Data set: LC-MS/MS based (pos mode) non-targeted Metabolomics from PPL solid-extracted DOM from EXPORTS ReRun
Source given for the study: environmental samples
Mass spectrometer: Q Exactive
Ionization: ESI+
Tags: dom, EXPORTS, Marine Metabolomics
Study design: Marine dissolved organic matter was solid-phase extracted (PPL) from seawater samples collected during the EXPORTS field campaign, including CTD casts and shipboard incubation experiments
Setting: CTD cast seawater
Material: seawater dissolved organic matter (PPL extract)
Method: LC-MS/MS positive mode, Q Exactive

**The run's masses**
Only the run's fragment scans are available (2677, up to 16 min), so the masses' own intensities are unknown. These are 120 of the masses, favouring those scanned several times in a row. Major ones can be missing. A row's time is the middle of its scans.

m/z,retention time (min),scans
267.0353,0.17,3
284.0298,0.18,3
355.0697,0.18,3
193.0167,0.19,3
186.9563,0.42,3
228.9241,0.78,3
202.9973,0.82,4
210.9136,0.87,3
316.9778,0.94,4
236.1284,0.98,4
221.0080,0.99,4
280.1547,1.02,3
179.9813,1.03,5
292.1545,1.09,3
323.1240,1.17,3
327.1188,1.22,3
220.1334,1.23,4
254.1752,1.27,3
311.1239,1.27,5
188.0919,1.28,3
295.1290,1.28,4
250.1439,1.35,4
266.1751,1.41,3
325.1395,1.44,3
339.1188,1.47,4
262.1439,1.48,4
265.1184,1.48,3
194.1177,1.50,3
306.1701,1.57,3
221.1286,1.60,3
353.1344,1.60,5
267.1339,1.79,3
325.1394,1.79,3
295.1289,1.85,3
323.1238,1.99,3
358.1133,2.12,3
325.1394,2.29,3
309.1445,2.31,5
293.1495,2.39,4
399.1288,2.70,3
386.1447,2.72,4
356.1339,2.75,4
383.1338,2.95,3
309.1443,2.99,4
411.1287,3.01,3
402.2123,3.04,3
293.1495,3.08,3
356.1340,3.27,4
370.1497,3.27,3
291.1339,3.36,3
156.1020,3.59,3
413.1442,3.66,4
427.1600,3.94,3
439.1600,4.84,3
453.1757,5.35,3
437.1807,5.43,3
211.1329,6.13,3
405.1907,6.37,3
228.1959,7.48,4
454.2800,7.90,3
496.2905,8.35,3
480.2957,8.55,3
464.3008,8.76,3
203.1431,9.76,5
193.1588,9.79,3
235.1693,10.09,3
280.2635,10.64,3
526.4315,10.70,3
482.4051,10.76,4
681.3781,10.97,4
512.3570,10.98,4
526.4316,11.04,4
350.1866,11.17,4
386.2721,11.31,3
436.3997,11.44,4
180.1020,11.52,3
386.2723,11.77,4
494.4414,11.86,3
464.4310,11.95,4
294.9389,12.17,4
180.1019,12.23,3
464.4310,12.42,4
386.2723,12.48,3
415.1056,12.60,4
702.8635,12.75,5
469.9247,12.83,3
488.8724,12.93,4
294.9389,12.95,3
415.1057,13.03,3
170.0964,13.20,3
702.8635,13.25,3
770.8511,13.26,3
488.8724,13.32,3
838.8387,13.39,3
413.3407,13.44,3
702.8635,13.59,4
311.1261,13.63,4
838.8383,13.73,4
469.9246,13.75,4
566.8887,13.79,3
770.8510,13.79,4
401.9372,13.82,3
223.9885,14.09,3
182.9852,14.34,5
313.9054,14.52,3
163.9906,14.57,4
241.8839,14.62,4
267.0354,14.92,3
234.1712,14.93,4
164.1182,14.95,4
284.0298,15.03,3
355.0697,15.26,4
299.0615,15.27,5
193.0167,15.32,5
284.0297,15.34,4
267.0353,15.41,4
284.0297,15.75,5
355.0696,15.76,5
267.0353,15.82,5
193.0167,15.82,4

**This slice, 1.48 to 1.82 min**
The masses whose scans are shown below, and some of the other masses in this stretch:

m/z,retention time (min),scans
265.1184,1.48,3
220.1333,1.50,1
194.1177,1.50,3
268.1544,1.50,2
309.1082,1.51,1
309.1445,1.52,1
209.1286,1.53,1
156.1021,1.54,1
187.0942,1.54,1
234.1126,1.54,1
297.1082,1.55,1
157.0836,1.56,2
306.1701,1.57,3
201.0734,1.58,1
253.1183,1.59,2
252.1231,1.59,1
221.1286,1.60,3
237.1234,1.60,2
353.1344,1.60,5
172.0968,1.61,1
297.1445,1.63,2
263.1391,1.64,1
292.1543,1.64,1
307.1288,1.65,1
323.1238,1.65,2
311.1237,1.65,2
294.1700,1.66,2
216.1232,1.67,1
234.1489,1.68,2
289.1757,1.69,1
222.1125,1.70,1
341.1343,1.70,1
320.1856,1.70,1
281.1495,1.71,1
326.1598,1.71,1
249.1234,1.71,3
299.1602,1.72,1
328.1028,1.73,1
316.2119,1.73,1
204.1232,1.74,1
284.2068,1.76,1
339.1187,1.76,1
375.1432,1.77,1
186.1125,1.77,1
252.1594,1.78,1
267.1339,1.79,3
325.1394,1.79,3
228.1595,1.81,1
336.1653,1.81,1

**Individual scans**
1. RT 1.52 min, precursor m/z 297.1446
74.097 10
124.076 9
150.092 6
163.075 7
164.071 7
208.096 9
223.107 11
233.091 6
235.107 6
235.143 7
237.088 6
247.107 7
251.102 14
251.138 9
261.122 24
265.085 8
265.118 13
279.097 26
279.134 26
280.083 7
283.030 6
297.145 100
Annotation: Ion formula probably C14H21N2O5+.

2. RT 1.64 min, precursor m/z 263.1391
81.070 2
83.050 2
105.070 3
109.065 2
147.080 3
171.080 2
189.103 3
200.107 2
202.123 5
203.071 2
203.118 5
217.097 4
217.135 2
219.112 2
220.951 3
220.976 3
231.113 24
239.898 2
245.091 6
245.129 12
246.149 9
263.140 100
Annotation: Ion formula C14H19N2O3+; adduct and structure open. Confidence 0.98.
Fragment ions:
  263.140 C14H19N2O3+ precursor
  245.129 C14H17N2O2+ (H2O lost)
  231.113 C13H15N2O2+ (CH4O lost)
  217.135 C13H17N2O+ (CH2O2 lost)
  203.118 C12H15N2O+ (C2H4O2 lost)
  203.071 C12H11O3+ (C2H8N2 lost)
  202.123 C13H16NO+ (CH3NO2 lost)
  189.103 C11H13N2O+ (C3H6O2 lost)
  147.080 C10H11O+
  109.065 C7H9O+
  105.070 C8H9+
  83.050 C5H7O+
  81.070 C6H9+

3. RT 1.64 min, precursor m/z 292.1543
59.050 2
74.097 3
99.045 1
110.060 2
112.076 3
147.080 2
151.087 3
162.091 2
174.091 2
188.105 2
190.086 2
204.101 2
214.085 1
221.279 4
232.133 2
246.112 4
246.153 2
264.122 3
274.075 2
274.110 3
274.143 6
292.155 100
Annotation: C16H22NO4+; most likely C16H21NO4 as [M+H]+. No structure assigned.

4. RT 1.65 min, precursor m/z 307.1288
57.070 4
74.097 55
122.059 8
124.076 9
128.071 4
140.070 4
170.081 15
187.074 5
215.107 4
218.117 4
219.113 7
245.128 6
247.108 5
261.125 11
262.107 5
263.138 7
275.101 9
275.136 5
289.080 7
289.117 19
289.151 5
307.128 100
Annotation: Ion formula probably C15H19N2O5+. Confidence 0.80.
Fragment ions:
  307.128 C15H19N2O5+ precursor
  262.107 C14H16NO4+ (CH3NO lost)
  261.125 C14H17N2O3+ (CH2O2 lost)
  247.108 C13H15N2O3+ (C2H4O2 lost)
  219.113 C12H15N2O2+ (C3H4O3 lost)
  218.117 C13H16NO2+ (C2H3NO3 lost)
  215.107 C14H15O2+ (CH4N2O3 lost)
  170.081 C8H12NO3+
  128.071 C6H10NO2+
  124.076 C7H10NO+
  122.059 C7H8NO+
  74.097 C4H12N+
  57.070 C4H9+

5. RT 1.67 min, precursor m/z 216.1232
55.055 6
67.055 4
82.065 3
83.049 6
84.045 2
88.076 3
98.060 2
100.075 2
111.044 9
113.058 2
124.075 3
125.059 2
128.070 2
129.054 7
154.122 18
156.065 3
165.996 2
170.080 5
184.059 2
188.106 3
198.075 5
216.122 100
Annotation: Low-mass fragments fit 111.044 C6H7O2+, 98.060 C5H8NO+, 88.076 C4H10NO+, 84.045 C4H6NO+, 83.049 C5H7O+, 82.065 C5H8N+, 67.055 C5H7+, 55.055 C4H7+.

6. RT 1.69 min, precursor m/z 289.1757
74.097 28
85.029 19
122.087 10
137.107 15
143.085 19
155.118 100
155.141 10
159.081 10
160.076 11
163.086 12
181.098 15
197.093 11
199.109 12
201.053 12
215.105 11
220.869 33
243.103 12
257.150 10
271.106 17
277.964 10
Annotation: Neutral losses: CH4O to 257.150. Low-mass fragments fit 85.029 C4H5O2+, 74.097 C4H12N+.

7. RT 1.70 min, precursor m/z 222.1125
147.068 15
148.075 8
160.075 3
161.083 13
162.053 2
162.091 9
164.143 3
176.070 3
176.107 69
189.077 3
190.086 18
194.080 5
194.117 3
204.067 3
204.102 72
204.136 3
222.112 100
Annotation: C12H16NO3+; most likely C12H15NO3 as [M+H]+. No structure assigned. Confidence 0.92.
Fragment ions:
  222.112 C12H16NO3+ precursor
  204.102 C12H14NO2+ (H2O lost)
  190.086 C11H12NO2+ (CH4O lost)
  176.107 C11H14NO+ (CH2O2 lost)
  161.083 C10H11NO+•
  148.075 C9H10NO+ (C3H6O2 lost)
  147.068 C9H9NO+•

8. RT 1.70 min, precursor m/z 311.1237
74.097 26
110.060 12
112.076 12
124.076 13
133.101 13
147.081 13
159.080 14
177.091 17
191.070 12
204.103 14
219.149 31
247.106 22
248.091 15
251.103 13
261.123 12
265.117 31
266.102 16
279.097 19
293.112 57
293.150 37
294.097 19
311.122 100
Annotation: Neutral losses: CH3NO to 266.102, C2H4O2 to 251.103. Low-mass fragments fit 133.101 C10H13+, 124.076 C7H10NO+, 112.076 C6H10NO+, 110.060 C6H8NO+, 74.097 C4H12N+.

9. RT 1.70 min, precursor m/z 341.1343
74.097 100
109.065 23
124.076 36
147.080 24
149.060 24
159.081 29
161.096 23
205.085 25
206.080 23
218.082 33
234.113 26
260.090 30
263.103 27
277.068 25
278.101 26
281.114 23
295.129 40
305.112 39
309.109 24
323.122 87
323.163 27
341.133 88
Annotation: Ion formula probably C15H21N2O7+. A better scan would help confirm this. Confidence 0.80.
Fragment ions:
  341.133 C15H21N2O7+ precursor
  309.109 C14H17N2O6+ (CH4O lost)
  281.114 C13H17N2O5+ (C2H4O2 lost)
  263.103 C13H15N2O4+ (C2H6O3 lost)
  260.090 C11H16O7+•
  234.113 C13H16NO3+
  218.082 C12H12NO3+
  161.096 C11H13O+
  159.081 C11H11O+
  149.060 C9H9O2+
  147.080 C10H11O+
  124.076 C7H10NO+
  109.065 C7H9O+
  74.097 C4H12N+

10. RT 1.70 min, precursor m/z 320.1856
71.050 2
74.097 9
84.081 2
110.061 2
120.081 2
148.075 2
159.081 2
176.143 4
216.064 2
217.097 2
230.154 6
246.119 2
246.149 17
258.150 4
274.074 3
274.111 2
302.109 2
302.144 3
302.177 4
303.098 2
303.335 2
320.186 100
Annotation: Ion formula C18H26NO4+; adduct and structure open. Confidence 0.96.
Fragment ions:
  320.186 C18H26NO4+ precursor
  302.177 C18H24NO3+ (H2O lost)
  258.150 C16H20NO2+ (C2H6O2 lost)
  246.149 C15H20NO2+ (C3H6O2 lost)
  230.154 C15H20NO+ (C3H6O3 lost)
  176.143 C12H18N+
  159.081 C11H11O+
  148.075 C9H10NO+
  120.081 C8H10N+
  110.061 C6H8NO+
  84.081 C5H10N+
  74.097 C4H12N+
  71.050 C4H7O+

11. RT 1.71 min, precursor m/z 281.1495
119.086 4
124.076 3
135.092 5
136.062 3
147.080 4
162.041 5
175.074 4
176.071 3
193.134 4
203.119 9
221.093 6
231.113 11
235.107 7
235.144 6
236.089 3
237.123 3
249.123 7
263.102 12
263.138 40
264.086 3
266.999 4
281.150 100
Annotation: Ion formula C14H21N2O4+; adduct and structure open.

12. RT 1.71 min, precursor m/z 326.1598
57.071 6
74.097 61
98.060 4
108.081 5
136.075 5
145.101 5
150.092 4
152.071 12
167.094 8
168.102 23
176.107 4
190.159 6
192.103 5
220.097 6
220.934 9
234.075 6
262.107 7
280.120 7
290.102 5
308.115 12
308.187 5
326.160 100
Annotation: Ion formula probably C16H24NO6+. This spectrum alone may not be enough to confirm it. Confidence 0.58.
Fragment ions:
  326.160 C16H24NO6+ precursor
  262.107 C14H16NO4+
  220.097 C12H14NO3+
  192.103 C11H14NO2+
  190.159 C13H20N+
  176.107 C11H14NO+
  168.102 C9H14NO2+
  167.094 C9H13NO2+•
  152.071 C8H10NO2+
  150.092 C9H12NO+
  136.075 C8H10NO+
  108.081 C7H10N+
  98.060 C5H8NO+
  74.097 C4H12N+
  57.071 C4H9+

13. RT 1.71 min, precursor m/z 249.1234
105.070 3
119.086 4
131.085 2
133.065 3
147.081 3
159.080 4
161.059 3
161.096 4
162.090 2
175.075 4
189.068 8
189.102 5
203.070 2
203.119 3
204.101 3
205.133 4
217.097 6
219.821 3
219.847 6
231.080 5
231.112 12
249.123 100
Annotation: Ion formula probably C13H17N2O3+.

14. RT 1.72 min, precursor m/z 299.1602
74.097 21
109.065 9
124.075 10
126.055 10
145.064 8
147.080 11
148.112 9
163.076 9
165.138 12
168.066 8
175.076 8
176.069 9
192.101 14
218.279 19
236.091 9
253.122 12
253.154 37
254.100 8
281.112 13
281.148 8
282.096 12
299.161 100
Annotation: Ion formula probably C14H23N2O5+. A better scan would help confirm this.

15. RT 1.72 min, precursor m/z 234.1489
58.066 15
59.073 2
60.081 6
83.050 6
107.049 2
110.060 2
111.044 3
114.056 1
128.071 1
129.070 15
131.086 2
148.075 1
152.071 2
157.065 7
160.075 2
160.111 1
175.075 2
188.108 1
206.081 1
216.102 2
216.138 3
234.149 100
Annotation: Ion formula C14H20NO2+; adduct and structure open. Confidence 0.94.
Fragment ions:
  234.149 C14H20NO2+ precursor
  216.138 C14H18NO+ (H2O lost)
  188.108 C12H14NO+ (C2H6O lost)
  175.075 C11H11O2+ (C3H9N lost)
  157.065 C11H9O+
  152.071 C8H10NO2+ (C6H10 lost)
  148.075 C9H10NO+ (C5H10O lost)
  131.086 C10H11+
  129.070 C10H9+
  128.071 C6H10NO2+
  114.056 C5H8NO2+
  111.044 C6H7O2+
  110.060 C6H8NO+
  107.049 C7H7O+
  83.050 C5H7O+
  60.081 C3H10N+
  58.066 C3H8N+

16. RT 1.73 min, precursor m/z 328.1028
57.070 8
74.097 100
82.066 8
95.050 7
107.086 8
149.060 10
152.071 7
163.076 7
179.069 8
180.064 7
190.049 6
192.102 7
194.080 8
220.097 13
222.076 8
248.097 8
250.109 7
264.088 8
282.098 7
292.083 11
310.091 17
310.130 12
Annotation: C14H18NO8+; most likely C14H17NO8 as [M+H]+. No structure assigned. Confidence 0.85.
Candidates for C14H17NO8 [M+H]+, with the chance of each:
  Acetaminophen glucuronide, CC(=O)Nc1ccc(OC2OC(C(=O)O)C(O)C(O)C2O)cc1, p=0.12
  COc1cc(C(=O)C(CCCCC(=O)O)(C(C)=O)C(=O)O)on1, p=0.03
  other, p=0.85
Fragment ions:
  292.083 C14H14NO6+ (2 H2O lost)
  282.098 C13H16NO6+ (CH2O2 lost)
  264.088 C13H14NO5+ (CH2O2 + H2O lost)
  250.109 C13H16NO4+ (CH2O4 lost)
  220.097 C12H14NO3+
  192.102 C11H14NO2+
  163.076 C10H11O2+
  152.071 C8H10NO2+
  149.060 C9H9O2+
  107.086 C8H11+
  95.050 C6H7O+
  82.066 C5H8N+
  74.097 C4H12N+
  57.070 C4H9+

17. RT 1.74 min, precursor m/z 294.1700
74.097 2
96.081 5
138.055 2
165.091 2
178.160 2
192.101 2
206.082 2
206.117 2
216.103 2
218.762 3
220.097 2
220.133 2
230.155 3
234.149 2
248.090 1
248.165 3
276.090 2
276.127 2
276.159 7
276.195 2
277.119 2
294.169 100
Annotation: Ion formula C16H24NO4+; adduct and structure open. Confidence 0.98.
Fragment ions:
  294.169 C16H24NO4+ precursor
  276.159 C16H22NO3+ (H2O lost)
  248.165 C15H22NO2+ (CH2O2 lost)
  234.149 C14H20NO2+ (C2H4O2 lost)
  230.155 C15H20NO+ (CH2O2 + H2O lost)
  220.133 C13H18NO2+ (C3H6O2 lost)
  220.097 C12H14NO3+ (C4H10O lost)
  216.103 C13H14NO2+
  206.082 C11H12NO3+ (C5H12O lost)
  178.160 C12H20N+
  165.091 C10H13O2+
  138.055 C7H8NO2+
  96.081 C6H10N+
  74.097 C4H12N+

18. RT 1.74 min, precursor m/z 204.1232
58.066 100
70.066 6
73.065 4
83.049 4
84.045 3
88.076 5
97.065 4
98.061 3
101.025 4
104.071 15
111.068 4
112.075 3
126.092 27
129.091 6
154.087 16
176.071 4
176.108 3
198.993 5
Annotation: Ion formula C9H18NO4+; adduct and structure open. Confidence 1.00. Likely class: Carboxylic acids and derivatives.
Fragment ions:
  154.087 C8H12NO2+
  129.091 C7H13O2+ (C2H5NO2 lost)
  126.092 C7H12NO+ (C2H6O3 lost)
  104.071 C4H10NO2+
  88.076 C4H10NO+
  83.049 C5H7O+
  70.066 C4H8N+
  58.066 C3H8N+

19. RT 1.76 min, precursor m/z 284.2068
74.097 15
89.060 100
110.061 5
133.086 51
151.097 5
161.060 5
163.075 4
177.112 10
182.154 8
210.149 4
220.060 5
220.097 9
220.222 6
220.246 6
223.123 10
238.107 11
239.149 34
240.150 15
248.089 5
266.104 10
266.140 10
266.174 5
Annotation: Ion formula probably C12H30NO6+. Confidence 0.60.
Fragment ions:
  239.149 C10H23O6+ (C2H7N lost)
  182.154 C11H20NO+
  151.097 C6H15O4+
  133.086 C6H13O3+
  110.061 C6H8NO+
  89.060 C4H9O2+
  74.097 C4H12N+

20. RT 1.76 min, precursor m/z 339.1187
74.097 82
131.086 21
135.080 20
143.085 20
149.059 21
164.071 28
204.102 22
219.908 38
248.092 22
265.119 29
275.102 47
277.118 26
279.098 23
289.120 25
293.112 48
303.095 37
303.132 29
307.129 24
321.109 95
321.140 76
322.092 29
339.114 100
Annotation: C15H19N2O7+; most likely C15H18N2O7 as [M+H]+. No structure assigned. Confidence 0.83.
Candidates for C15H18N2O7 [M+H]+, with the chance of each:
  COc1cc(N2C(=O)NC(CCC(=O)O)C2=O)cc(OC)c1OC, p=0.18
  other, p=0.82
Fragment ions:
  322.092 C15H16NO7+ (NH3 lost)
  321.109 C15H17N2O6+ (H2O lost)
  279.098 C13H15N2O5+ (C2H4O2 lost)
  265.119 C13H17N2O4+ (C2H2O3 lost)
  248.092 C13H14NO4+ (C2H5NO3 lost)
  204.102 C12H14NO2+
  164.071 C9H10NO2+
  143.085 C11H11+
  135.080 C9H11O+
  131.086 C10H11+
  74.097 C4H12N+

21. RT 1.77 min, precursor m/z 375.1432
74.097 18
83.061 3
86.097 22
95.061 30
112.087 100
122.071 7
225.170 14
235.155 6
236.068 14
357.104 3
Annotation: Low-mass fragments fit 122.071 C6H8N3+, 112.087 C5H10N3+, 95.061 C5H7N2+, 86.097 C5H12N+, 74.097 C4H12N+. Possible markers: 86.097 (leucine or isoleucine immonium).

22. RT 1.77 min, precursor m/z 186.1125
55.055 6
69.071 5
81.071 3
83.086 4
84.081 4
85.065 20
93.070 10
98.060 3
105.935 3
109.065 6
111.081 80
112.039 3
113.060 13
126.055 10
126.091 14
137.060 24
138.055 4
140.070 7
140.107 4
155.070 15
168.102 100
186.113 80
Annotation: Ion formula C9H16NO3+; adduct and structure open. Confidence 1.00.
Fragment ions:
  186.113 C9H16NO3+ precursor
  168.102 C9H14NO2+ (H2O lost)
  155.070 C8H11O3+ (CH5N lost)
  140.107 C8H14NO+ (CH2O2 lost)
  140.070 C7H10NO2+ (C2H6O lost)
  138.055 C7H8NO2+
  137.060 C8H9O2+
  126.091 C7H12NO+ (C2H4O2 lost)
  126.055 C6H8NO2+ (C3H8O lost)
  113.060 C6H9O2+ (C3H7NO lost)
  111.081 C7H11O+ (C2H5NO2 lost)
  109.065 C7H9O+ (C2H7NO2 lost)
  93.070 C7H9+ (C2H7NO3 lost)
  85.065 C5H9O+
  83.086 C6H11+
  69.071 C5H9+
  55.055 C4H7+

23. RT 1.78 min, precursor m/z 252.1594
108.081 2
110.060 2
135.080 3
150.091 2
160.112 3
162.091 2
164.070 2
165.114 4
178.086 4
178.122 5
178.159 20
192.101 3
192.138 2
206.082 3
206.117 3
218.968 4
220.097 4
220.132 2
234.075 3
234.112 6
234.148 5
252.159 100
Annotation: Ion formula probably C14H22NO3+. A better scan would help confirm this.

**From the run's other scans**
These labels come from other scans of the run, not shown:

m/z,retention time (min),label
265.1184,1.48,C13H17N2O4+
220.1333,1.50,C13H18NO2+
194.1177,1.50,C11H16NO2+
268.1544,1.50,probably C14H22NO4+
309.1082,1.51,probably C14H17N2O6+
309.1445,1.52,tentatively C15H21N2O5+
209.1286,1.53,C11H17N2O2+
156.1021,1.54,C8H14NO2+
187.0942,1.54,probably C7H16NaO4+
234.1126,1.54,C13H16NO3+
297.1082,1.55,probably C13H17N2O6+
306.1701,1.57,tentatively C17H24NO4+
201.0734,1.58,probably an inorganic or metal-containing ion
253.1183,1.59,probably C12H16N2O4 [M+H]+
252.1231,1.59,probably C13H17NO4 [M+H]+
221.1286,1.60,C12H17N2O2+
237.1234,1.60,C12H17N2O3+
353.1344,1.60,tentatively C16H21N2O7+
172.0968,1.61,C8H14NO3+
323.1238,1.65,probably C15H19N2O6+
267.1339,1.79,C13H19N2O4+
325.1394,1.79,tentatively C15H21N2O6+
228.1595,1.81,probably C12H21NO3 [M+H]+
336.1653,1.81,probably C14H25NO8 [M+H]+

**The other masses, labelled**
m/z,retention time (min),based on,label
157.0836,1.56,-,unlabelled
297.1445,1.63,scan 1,tentatively C14H21N2O5+
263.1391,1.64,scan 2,C14H19N2O3+
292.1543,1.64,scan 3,probably C16H21NO4 [M+H]+
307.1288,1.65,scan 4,tentatively C15H19N2O5+
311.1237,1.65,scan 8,unlabelled
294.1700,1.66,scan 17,C16H24NO4+
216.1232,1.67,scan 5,unlabelled
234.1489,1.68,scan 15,C14H20NO2+
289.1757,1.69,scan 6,unlabelled
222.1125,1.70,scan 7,probably C12H15NO3 [M+H]+
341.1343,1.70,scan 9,tentatively C15H21N2O7+
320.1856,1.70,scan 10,C18H26NO4+
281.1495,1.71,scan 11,probably C14H21N2O4+
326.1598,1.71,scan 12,tentatively C16H24NO6+
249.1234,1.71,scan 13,tentatively C13H17N2O3+
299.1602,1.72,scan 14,tentatively C14H23N2O5+
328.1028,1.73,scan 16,probably C14H17NO8 [M+H]+
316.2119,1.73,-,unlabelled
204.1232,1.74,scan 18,C9H18NO4+
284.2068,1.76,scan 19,tentatively C12H30NO6+
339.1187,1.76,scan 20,probably C15H18N2O7 [M+H]+
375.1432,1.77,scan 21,unlabelled
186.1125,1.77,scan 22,C9H16NO3+
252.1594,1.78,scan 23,tentatively C14H22NO3+